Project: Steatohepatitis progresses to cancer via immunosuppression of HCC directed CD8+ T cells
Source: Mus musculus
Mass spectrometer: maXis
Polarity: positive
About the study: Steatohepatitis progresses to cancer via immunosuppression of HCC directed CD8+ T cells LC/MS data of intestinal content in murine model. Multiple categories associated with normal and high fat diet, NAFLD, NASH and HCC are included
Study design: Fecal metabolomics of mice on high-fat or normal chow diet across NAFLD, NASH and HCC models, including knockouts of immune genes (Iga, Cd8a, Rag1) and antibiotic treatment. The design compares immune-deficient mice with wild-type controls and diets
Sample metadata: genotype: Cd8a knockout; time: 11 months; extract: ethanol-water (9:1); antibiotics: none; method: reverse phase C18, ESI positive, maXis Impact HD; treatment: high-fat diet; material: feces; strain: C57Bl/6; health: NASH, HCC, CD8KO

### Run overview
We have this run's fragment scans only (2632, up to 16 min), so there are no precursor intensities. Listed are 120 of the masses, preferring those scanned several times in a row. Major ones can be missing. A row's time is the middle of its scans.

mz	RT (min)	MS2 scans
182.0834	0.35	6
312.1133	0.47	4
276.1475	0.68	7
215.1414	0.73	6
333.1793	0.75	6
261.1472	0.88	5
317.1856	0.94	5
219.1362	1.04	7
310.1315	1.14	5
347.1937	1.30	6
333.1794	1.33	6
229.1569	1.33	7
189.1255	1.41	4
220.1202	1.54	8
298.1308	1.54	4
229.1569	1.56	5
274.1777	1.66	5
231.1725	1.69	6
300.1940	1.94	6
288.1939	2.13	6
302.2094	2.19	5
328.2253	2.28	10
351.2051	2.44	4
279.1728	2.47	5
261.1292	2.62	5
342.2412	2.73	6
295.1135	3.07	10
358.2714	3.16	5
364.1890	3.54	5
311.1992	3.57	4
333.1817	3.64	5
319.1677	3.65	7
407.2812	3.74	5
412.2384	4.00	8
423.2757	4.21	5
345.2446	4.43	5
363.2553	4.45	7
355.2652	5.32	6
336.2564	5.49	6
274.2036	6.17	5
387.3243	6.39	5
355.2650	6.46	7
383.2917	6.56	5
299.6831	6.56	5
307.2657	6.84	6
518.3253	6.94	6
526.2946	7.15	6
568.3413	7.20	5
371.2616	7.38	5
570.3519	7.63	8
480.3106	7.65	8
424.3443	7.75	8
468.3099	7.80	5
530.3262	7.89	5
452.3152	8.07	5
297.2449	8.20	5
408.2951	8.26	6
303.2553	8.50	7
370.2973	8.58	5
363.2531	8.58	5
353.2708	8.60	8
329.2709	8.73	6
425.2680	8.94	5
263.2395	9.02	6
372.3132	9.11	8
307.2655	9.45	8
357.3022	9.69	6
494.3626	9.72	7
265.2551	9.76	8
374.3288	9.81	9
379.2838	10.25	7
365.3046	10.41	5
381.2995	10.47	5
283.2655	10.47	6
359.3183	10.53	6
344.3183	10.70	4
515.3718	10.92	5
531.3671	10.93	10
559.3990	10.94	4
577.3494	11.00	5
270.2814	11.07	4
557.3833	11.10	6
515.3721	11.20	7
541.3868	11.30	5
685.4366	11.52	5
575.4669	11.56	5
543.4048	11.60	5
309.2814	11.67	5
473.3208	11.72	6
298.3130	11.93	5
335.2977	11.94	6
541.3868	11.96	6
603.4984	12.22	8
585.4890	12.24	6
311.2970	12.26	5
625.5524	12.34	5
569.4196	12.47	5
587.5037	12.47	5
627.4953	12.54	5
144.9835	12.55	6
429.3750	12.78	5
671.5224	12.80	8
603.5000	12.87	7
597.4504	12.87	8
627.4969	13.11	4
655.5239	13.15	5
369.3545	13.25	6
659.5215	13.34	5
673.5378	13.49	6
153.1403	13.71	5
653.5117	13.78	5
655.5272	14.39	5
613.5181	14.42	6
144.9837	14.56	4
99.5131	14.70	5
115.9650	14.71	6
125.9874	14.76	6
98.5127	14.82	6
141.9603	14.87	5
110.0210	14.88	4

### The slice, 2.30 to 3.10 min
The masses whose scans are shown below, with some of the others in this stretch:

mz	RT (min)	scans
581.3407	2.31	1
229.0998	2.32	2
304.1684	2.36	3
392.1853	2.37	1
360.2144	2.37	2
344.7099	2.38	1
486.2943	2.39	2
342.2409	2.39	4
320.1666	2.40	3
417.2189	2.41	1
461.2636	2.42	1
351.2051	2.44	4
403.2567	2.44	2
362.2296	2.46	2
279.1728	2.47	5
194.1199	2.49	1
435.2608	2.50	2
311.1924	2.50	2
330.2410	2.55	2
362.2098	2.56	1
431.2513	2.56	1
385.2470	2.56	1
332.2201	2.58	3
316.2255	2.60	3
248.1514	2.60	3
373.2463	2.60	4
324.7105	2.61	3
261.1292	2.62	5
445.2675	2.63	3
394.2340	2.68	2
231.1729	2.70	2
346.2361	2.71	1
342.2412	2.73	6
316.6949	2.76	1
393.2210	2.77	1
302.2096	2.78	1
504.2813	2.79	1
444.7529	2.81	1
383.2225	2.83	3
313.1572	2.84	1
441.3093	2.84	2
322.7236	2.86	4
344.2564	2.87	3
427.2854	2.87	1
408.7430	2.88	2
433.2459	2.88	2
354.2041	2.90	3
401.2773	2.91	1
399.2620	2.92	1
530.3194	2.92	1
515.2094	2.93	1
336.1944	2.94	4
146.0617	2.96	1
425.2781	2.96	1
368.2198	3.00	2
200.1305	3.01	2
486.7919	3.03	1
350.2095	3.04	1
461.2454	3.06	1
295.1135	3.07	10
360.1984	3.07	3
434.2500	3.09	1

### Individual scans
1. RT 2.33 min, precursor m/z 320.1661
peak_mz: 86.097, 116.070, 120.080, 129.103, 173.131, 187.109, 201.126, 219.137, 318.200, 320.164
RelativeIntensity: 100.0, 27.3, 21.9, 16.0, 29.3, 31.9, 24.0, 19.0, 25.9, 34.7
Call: Likely formula C13H25N3O4S ([M+H]+, ion C13H26N3O4S+). A better scan would help confirm this. Estimated probability 0.90.

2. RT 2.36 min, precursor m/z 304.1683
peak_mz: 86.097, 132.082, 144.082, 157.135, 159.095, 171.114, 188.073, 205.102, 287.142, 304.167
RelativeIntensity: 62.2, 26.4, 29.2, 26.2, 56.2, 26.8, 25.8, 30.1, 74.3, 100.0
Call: Fragments: 287.142 C16H19N2O3+, 171.114 C8H15N2O2+, 157.135 C8H17N2O+, 144.082 C10H10N+, 132.082 C9H10N+, 86.097 C5H12N+. Likely formula C16H21N3O3 ([M+H]+, ion C16H22N3O3+). Estimated probability 0.94. Likely class: Carboxylic acids and derivatives.
Candidates for C16H21N3O3 [M+H]+, with the chance of each: tryptophylvaline, CC(C)C(NC(=O)C(N)Cc1c[nH]c2ccccc12)C(=O)O, p=0.11; Val-trp, CC(C)C(N)C(=O)NC(Cc1c[nH]c2ccccc12)C(=O)O, p=0.10; something else, p=0.79

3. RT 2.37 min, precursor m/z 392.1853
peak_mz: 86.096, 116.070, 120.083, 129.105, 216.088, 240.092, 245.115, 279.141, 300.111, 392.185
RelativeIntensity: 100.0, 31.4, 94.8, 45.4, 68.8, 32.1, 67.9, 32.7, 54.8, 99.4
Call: Fragments with one fitting formula: 120.083 C8H10N+, 116.070 C5H10NO2+, 86.096 C5H12N+. Commonly read as 120.083 (phenylalanine immonium), 86.096 (leucine or isoleucine immonium), though other structures fit.

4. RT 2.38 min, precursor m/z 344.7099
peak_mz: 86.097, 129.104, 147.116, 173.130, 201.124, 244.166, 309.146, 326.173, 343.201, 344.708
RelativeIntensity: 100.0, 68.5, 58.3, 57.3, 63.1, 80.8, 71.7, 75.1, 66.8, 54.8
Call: Fragments with one fitting formula: 129.104 C6H13N2O+, 86.097 C5H12N+. Commonly read as 86.097 (leucine or isoleucine immonium), though other structures fit.

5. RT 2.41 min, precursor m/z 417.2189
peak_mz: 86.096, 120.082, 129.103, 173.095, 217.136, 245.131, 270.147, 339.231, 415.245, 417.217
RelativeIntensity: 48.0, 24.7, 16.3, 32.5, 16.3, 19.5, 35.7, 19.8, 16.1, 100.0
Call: Ion formula probably C21H29N4O5+. A better scan would help confirm this. Estimated probability 0.74.
Candidates for C21H28N4O5 [M+H]+, with the chance of each: NC(Cc1ccccc1)C(=O)N1CCCC1C(=O)NCC(=O)N1CCCC1C(=O)O, p=0.14; O=C(O)CNC(=O)C1CCCN1C(=O)C(Cc1ccccc1)NC(=O)C1CCCN1, p=0.06; something else, p=0.80

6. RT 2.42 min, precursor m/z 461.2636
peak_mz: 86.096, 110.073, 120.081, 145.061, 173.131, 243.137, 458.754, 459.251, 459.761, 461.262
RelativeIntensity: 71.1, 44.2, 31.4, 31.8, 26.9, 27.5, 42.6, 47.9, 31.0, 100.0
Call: Ranked ion formulas (unconfirmed): C20H37N4O8+ 0.13. Fragments with one fitting formula: 145.061 C5H9N2O3+, 86.096 C5H12N+. Commonly read as 86.096 (leucine or isoleucine immonium), though other structures fit.

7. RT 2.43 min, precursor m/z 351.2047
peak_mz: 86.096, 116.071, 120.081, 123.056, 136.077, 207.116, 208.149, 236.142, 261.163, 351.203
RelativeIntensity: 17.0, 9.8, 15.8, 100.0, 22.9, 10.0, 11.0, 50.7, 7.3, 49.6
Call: Ion formula probably C17H27N4O4+. Estimated probability 0.54.

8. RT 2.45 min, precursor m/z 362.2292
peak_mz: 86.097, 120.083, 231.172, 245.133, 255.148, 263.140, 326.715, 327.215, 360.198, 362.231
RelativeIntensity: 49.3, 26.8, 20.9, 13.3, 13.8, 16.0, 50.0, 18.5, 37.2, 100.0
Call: Fragments with one fitting formula: 86.097 C5H12N+. Commonly read as 86.097 (leucine or isoleucine immonium), though other structures fit.

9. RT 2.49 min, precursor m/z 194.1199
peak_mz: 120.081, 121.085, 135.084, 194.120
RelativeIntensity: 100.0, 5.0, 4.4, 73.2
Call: Likely formula C11H15NO2 ([M+H]+, ion C11H16NO2+). A better scan would help confirm this. Estimated probability 0.82.

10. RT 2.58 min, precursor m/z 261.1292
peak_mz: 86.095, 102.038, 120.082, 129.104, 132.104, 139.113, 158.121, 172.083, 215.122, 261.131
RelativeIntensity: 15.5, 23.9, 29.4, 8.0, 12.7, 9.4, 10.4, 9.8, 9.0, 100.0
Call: Likely formula C11H20N2O3S ([M+H]+, ion C11H21N2O3S+). Estimated probability 0.71.

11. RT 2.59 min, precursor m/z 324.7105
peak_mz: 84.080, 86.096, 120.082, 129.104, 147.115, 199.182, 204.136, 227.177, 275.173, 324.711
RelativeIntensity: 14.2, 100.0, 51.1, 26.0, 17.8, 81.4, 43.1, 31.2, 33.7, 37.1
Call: Fragments with one fitting formula: 120.082 C8H10N+, 86.096 C5H12N+, 84.080 C5H10N+. Commonly read as 120.082 (phenylalanine immonium), 86.096 (leucine or isoleucine immonium), though other structures fit.

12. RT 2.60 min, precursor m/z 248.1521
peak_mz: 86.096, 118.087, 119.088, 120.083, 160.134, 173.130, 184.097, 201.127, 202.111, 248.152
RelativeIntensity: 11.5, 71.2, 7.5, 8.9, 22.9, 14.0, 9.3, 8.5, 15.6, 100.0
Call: Ion formula probably C11H22NO5+. Estimated probability 0.57.

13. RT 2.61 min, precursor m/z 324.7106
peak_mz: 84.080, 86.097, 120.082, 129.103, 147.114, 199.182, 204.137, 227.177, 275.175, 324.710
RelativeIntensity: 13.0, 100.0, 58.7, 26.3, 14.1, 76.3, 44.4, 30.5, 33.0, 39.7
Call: Fragments with one fitting formula: 120.082 C8H10N+, 86.097 C5H12N+. Commonly read as 120.082 (phenylalanine immonium), 86.097 (leucine or isoleucine immonium), though other structures fit.

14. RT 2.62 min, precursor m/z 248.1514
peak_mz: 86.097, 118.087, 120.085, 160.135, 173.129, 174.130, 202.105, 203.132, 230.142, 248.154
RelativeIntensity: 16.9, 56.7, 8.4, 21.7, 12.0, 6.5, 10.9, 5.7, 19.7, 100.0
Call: Ranked ion formulas (unconfirmed): C11H22NO5+ 0.85. If right, neutral C11H21NO5, [M+H]+. Mass differences fit H2O to 230.142, C6H10O5 to 86.097. Fragments with one fitting formula: 118.087 C5H12NO2+, 86.097 C5H12N+. Commonly read as 86.097 (leucine or isoleucine immonium), though other structures fit.

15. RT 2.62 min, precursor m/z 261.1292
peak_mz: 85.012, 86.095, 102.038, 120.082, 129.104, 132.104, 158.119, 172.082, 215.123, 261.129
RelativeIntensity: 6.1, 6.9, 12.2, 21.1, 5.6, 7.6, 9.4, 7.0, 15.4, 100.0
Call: Fragment formulas: 215.123 C10H19N2OS+, 158.119 C8H16NO2+, 120.082 C8H10N+, 102.038 C4H8NS+. Ion formula probably C11H21N2O3S+. Estimated probability 0.59.
Candidates for C11H20N2O3S [M+H]+, with the chance of each: CCC(C)C(NC(=O)C1CSC(C)N1)C(=O)O, p=0.06; CC(C)CC(NC(=O)C1CNCCS1)C(=O)O (in silico), p=0.03; 3-methyl-2-(thiomorpholine-3-carbonylamino)pentanoic acid, CCC(C)C(NC(=O)C1CSCCN1)C(=O)O, p=0.03; something else, p=0.88

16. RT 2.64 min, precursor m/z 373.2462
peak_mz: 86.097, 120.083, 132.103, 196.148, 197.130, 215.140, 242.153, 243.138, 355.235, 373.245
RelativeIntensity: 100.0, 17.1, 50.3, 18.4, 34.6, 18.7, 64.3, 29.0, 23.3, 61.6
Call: [M+H]+ of C17H32N4O5; a weak lead is Gln-Leu-Ile, CCC(C)C(NC(=O)C(CC(C)C)NC(=O)C(N)CCC(N)=O)C(=O)O or something close to it. Estimated probability 0.51.

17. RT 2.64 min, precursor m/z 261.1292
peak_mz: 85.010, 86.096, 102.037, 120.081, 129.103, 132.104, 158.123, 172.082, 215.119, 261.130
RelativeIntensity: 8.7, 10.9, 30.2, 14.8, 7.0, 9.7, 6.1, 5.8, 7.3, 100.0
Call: Likely formula C11H20N2O3S ([M+H]+, ion C11H21N2O3S+). Estimated probability 0.77. Likely class: Carboxylic acids and derivatives. A better scan would help confirm this.

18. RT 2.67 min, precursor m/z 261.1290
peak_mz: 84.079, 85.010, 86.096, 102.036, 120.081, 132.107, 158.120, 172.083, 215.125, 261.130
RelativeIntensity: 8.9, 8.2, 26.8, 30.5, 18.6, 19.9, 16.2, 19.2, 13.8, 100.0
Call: Ion formula probably C11H21N2O3S+. A better scan would help confirm this.

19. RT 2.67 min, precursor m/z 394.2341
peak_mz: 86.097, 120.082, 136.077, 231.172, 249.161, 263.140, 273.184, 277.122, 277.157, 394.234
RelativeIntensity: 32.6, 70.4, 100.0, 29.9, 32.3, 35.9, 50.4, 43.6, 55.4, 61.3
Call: Fragment formulas: 277.157 C15H21N2O3+, 136.077 C8H10NO+, 120.082 C8H10N+. [M+H]+ of C20H31N3O5; a weak lead is Tyr-Val-Ile, CCC(C)C(NC(=O)C(NC(=O)C(N)Cc1ccc(O)cc1)C(C)C)C(=O)O or something close to it. Estimated probability 0.50.

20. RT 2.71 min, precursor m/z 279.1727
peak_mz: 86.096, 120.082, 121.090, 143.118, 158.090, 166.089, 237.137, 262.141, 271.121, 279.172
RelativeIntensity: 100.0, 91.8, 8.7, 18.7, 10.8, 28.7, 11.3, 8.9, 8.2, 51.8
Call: [M+H]+ of C15H22N2O3; a weak lead is H-Leu-Phe-OH, CC(C)CC(N)C(=O)NC(Cc1ccccc1)C(=O)O or something close to it. Estimated probability 0.58. Likely class: Carboxylic acids and derivatives.
Candidates for C15H22N2O3 [M+H]+, with the chance of each: H-Leu-Phe-OH, CC(C)CC(N)C(=O)NC(Cc1ccccc1)C(=O)O, p=0.36; H-Ile-Phe, CCC(C)C(N)C(=O)NC(Cc1ccccc1)C(=O)O, p=0.05; something else, p=0.59

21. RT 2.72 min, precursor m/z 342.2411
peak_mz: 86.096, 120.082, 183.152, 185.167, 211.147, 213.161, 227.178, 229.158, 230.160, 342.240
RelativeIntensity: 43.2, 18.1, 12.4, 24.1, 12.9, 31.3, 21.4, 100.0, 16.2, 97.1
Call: [M+H]+ of C17H31N3O4; a weak lead is diprotin A, CCC(C)C(N)C(=O)N1CCCC1C(=O)NC(C(=O)O)C(C)CC or something close to it. Estimated probability 0.61.
Candidates for C17H31N3O4 [M+H]+, with the chance of each: diprotin A, CCC(C)C(N)C(=O)N1CCCC1C(=O)NC(C(=O)O)C(C)CC, p=0.16; something else, p=0.84

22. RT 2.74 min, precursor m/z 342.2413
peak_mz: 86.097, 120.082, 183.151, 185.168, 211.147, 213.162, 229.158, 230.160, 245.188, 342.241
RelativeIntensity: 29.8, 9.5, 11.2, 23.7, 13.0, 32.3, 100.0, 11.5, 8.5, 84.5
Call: Assigned ions: 229.158 C11H21N2O3+, 213.162 C11H21N2O2+, 185.168 C10H21N2O+, 86.097 C5H12N+. [M+H]+ of C17H31N3O4; a weak lead is diprotin A, CCC(C)C(N)C(=O)N1CCCC1C(=O)NC(C(=O)O)C(C)CC or something close to it. Estimated probability 0.61. Likely class: Carboxylic acids and derivatives.
Candidates for C17H31N3O4 [M+H]+, with the chance of each: diprotin A, CCC(C)C(N)C(=O)N1CCCC1C(=O)NC(C(=O)O)C(C)CC, p=0.16; something else, p=0.84

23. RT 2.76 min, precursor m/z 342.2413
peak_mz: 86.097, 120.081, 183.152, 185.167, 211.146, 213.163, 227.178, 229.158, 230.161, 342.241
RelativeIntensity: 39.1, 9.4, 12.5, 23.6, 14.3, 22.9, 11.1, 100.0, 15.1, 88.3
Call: [M+H]+ of C17H31N3O4; a weak lead is diprotin A, CCC(C)C(N)C(=O)N1CCCC1C(=O)NC(C(=O)O)C(C)CC or something close to it. Estimated probability 0.61.
Candidates for C17H31N3O4 [M+H]+, with the chance of each: diprotin A, CCC(C)C(N)C(=O)N1CCCC1C(=O)NC(C(=O)O)C(C)CC, p=0.16; something else, p=0.84

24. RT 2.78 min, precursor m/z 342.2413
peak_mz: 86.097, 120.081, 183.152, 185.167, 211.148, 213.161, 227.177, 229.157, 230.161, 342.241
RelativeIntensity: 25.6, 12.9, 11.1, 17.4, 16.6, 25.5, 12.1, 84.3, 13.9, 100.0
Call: Peaks explained: 229.157 C11H21N2O3+, 227.177 C12H23N2O2+, 213.161 C11H21N2O2+, 185.167 C10H21N2O+, 120.081 C8H10N+, 86.097 C5H12N+. [M+H]+ of C17H31N3O4; a weak lead is diprotin A, CCC(C)C(N)C(=O)N1CCCC1C(=O)NC(C(=O)O)C(C)CC or something close to it. Estimated probability 0.61.
Candidates for C17H31N3O4 [M+H]+, with the chance of each: diprotin A, CCC(C)C(N)C(=O)N1CCCC1C(=O)NC(C(=O)O)C(C)CC, p=0.16; something else, p=0.84

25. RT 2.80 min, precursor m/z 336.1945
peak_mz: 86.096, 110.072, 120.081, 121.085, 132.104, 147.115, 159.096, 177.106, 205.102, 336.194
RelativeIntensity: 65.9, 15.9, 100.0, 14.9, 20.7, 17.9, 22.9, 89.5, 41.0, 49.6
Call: Likely formula C17H25N3O4 ([M+H]+, ion C17H26N3O4+). Estimated probability 0.91.
Candidates for C17H25N3O4 [M+H]+, with the chance of each: Gly-Phe-Leu, CC(C)CC(NC(=O)C(Cc1ccccc1)NC(=O)CN)C(=O)O, p=0.19; Gly-Phe-Ile, CCC(C)C(NC(=O)C(Cc1ccccc1)NC(=O)CN)C(=O)O, p=0.09; something else, p=0.72

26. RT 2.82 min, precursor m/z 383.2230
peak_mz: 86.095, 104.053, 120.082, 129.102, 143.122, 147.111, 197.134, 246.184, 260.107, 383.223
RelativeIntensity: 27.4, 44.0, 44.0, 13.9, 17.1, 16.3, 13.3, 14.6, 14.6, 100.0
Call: Fragments with one fitting formula: 120.082 C8H10N+. Commonly read as 120.082 (phenylalanine immonium), though other structures fit.

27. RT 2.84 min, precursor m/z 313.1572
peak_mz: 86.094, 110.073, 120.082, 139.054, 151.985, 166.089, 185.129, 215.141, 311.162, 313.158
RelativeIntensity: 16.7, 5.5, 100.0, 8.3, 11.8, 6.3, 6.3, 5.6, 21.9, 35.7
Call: Likely formula C18H20N2O3 ([M+H]+, ion C18H21N2O3+). Estimated probability 0.98.
Candidates for C18H20N2O3 [M+H]+, with the chance of each: Phe-Phe, NC(Cc1ccccc1)C(=O)NC(Cc1ccccc1)C(=O)O, p=0.35; something else, p=0.65

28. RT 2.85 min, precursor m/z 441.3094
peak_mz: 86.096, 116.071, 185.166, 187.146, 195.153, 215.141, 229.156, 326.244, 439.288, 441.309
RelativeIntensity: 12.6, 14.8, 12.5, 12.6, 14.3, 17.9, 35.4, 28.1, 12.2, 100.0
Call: Assigned ions: 326.244 C17H32N3O3+, 229.156 C11H21N2O3+, 215.141 C10H19N2O3+, 116.071 C5H10NO2+. Likely formula C22H40N4O5 ([M+H]+, ion C22H41N4O5+). Estimated probability 0.89.

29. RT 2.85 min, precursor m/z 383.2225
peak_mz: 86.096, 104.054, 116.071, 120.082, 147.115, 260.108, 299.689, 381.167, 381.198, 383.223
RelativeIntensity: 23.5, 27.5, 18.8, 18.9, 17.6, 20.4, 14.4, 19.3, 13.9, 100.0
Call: Fragments with one fitting formula: 120.082 C8H10N+, 116.071 C5H10NO2+, 86.096 C5H12N+. Commonly read as 120.082 (phenylalanine immonium), 86.096 (leucine or isoleucine immonium), though other structures fit.

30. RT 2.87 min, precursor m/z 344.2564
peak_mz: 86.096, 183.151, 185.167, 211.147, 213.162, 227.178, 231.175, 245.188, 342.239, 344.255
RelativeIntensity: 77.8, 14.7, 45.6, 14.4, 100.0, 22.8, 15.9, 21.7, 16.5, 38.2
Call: Fragments: 245.188 C12H25N2O3+, 231.175 C16H23O+, 227.178 C12H23N2O2+, 213.162 C11H21N2O2+, 185.167 C10H21N2O+, 86.096 C5H12N+. [M+H]+ of C17H33N3O4; a weak lead is Ile-Val-Leu, CCC(C)C(N)C(=O)NC(C(=O)NC(CC(C)C)C(=O)O)C(C)C or something close to it. Estimated probability 0.50.

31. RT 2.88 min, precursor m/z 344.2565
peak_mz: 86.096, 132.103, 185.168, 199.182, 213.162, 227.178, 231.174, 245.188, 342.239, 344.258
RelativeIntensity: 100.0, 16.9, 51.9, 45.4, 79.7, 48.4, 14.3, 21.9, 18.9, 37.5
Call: Fragments: 213.162 C11H21N2O2+, 185.168 C10H21N2O+, 86.096 C5H12N+. [M+H]+ of C17H33N3O4; a weak lead is Ile-Val-Leu, CCC(C)C(N)C(=O)NC(C(=O)NC(CC(C)C)C(=O)O)C(C)C or something close to it. Estimated probability 0.50.

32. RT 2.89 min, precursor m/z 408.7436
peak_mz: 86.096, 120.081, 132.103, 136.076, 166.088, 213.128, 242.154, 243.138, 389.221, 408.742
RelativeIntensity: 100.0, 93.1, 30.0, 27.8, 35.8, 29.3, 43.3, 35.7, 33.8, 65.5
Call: Fragments with one fitting formula: 86.096 C5H12N+. Commonly read as 86.096 (leucine or isoleucine immonium), though other structures fit.

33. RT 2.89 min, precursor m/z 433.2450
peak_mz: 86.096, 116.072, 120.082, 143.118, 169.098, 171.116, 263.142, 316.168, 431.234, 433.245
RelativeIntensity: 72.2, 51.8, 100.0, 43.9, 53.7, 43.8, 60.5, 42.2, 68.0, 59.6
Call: Likely formula C22H32N4O5 ([M+H]+, ion C22H33N4O5+). Estimated probability 0.94.

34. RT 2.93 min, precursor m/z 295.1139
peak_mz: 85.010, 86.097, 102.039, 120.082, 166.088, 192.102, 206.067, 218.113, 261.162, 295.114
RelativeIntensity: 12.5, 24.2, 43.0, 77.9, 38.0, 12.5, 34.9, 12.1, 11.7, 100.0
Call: Likely formula C14H18N2O3S ([M+H]+, ion C14H19N2O3S+). A better scan would help confirm this. Estimated probability 0.71.

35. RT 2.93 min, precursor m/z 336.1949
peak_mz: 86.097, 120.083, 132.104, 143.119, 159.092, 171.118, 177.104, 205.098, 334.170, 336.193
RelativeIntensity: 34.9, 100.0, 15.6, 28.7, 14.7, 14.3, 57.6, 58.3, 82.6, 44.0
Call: Fragment formulas: 205.098 C11H13N2O2+, 177.104 C10H13N2O+, 120.083 C8H10N+, 86.097 C5H12N+. Ion formula probably C17H26N3O4+. Estimated probability 0.58.
Candidates for C17H25N3O4 [M+H]+, with the chance of each: Phe-Gly-Leu, CC(C)CC(NC(=O)CNC(=O)C(N)Cc1ccccc1)C(=O)O, p=0.21; Leu-Gly-Phe, CC(C)CC(N)C(=O)NCC(=O)NC(Cc1ccccc1)C(=O)O, p=0.07; Gly-Leu-Phe, CC(C)CC(NC(=O)CN)C(=O)NC(Cc1ccccc1)C(=O)O, p=0.06; Phe-Gly-Ile, CCC(C)C(NC(=O)CNC(=O)C(N)Cc1ccccc1)C(=O)O, p=0.04; Gly-Phe-Leu, CC(C)CC(NC(=O)C(Cc1ccccc1)NC(=O)CN)C(=O)O, p=0.03; something else, p=0.59

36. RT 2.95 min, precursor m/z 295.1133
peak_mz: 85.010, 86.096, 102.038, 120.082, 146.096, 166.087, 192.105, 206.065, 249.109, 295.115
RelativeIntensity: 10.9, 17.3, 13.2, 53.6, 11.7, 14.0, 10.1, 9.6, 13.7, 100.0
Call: Assigned product ions: 120.082 C8H10N+, 86.096 C5H12N+. Ion formula probably C14H19N2O3S+. Estimated probability 0.57.

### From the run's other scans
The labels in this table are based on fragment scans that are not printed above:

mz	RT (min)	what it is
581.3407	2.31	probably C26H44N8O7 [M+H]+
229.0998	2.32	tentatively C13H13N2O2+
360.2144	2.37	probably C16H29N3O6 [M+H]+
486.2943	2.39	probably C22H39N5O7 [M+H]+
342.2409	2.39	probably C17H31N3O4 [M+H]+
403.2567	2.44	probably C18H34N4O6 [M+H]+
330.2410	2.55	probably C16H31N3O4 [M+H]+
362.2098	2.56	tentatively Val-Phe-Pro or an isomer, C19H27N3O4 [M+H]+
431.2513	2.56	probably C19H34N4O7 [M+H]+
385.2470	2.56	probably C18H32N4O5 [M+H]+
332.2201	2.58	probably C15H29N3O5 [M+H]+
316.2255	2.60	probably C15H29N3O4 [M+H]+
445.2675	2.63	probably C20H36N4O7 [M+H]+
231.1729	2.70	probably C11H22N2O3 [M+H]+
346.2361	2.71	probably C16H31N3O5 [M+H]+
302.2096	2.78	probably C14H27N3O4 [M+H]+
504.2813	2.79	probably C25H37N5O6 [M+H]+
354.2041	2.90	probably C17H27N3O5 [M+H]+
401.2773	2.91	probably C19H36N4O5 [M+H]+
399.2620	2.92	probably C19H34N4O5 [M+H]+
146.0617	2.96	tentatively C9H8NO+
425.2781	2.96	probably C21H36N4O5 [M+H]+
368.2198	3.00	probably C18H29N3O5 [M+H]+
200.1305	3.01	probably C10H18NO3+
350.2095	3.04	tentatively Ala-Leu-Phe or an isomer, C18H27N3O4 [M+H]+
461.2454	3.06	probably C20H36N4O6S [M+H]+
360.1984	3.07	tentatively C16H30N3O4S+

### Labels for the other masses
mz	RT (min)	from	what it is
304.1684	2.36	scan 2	probably C16H21N3O3 [M+H]+
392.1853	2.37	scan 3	unknown
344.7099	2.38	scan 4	unknown
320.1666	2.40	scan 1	probably C13H25N3O4S [M+H]+
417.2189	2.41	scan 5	tentatively C21H29N4O5+
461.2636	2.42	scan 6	unknown
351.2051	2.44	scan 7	tentatively C17H27N4O4+
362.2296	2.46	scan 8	unknown
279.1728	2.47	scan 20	tentatively H-Leu-Phe-OH or an isomer, C15H22N2O3 [M+H]+
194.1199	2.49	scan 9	probably C11H15NO2 [M+H]+
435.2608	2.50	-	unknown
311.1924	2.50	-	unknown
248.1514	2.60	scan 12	tentatively C11H22NO5+
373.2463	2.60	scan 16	tentatively Gln-Leu-Ile or an isomer, C17H32N4O5 [M+H]+
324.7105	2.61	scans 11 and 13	unknown
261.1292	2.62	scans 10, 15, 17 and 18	probably C11H20N2O3S [M+H]+
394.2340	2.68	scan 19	tentatively Tyr-Val-Ile or an isomer, C20H31N3O5 [M+H]+
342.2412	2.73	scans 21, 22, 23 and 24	tentatively diprotin A or an isomer, C17H31N3O4 [M+H]+
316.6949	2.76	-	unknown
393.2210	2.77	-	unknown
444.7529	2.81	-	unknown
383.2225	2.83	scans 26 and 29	unknown
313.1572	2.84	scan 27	probably C18H20N2O3 [M+H]+
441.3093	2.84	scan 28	probably C22H40N4O5 [M+H]+
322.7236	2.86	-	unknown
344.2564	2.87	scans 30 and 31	tentatively Ile-Val-Leu or an isomer, C17H33N3O4 [M+H]+
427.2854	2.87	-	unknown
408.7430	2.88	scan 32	unknown
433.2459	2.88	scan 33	probably C22H32N4O5 [M+H]+
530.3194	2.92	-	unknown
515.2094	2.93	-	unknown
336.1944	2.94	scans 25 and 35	probably C17H25N3O4 [M+H]+
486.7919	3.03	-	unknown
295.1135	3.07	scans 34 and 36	probably C14H18N2O3S [M+H]+
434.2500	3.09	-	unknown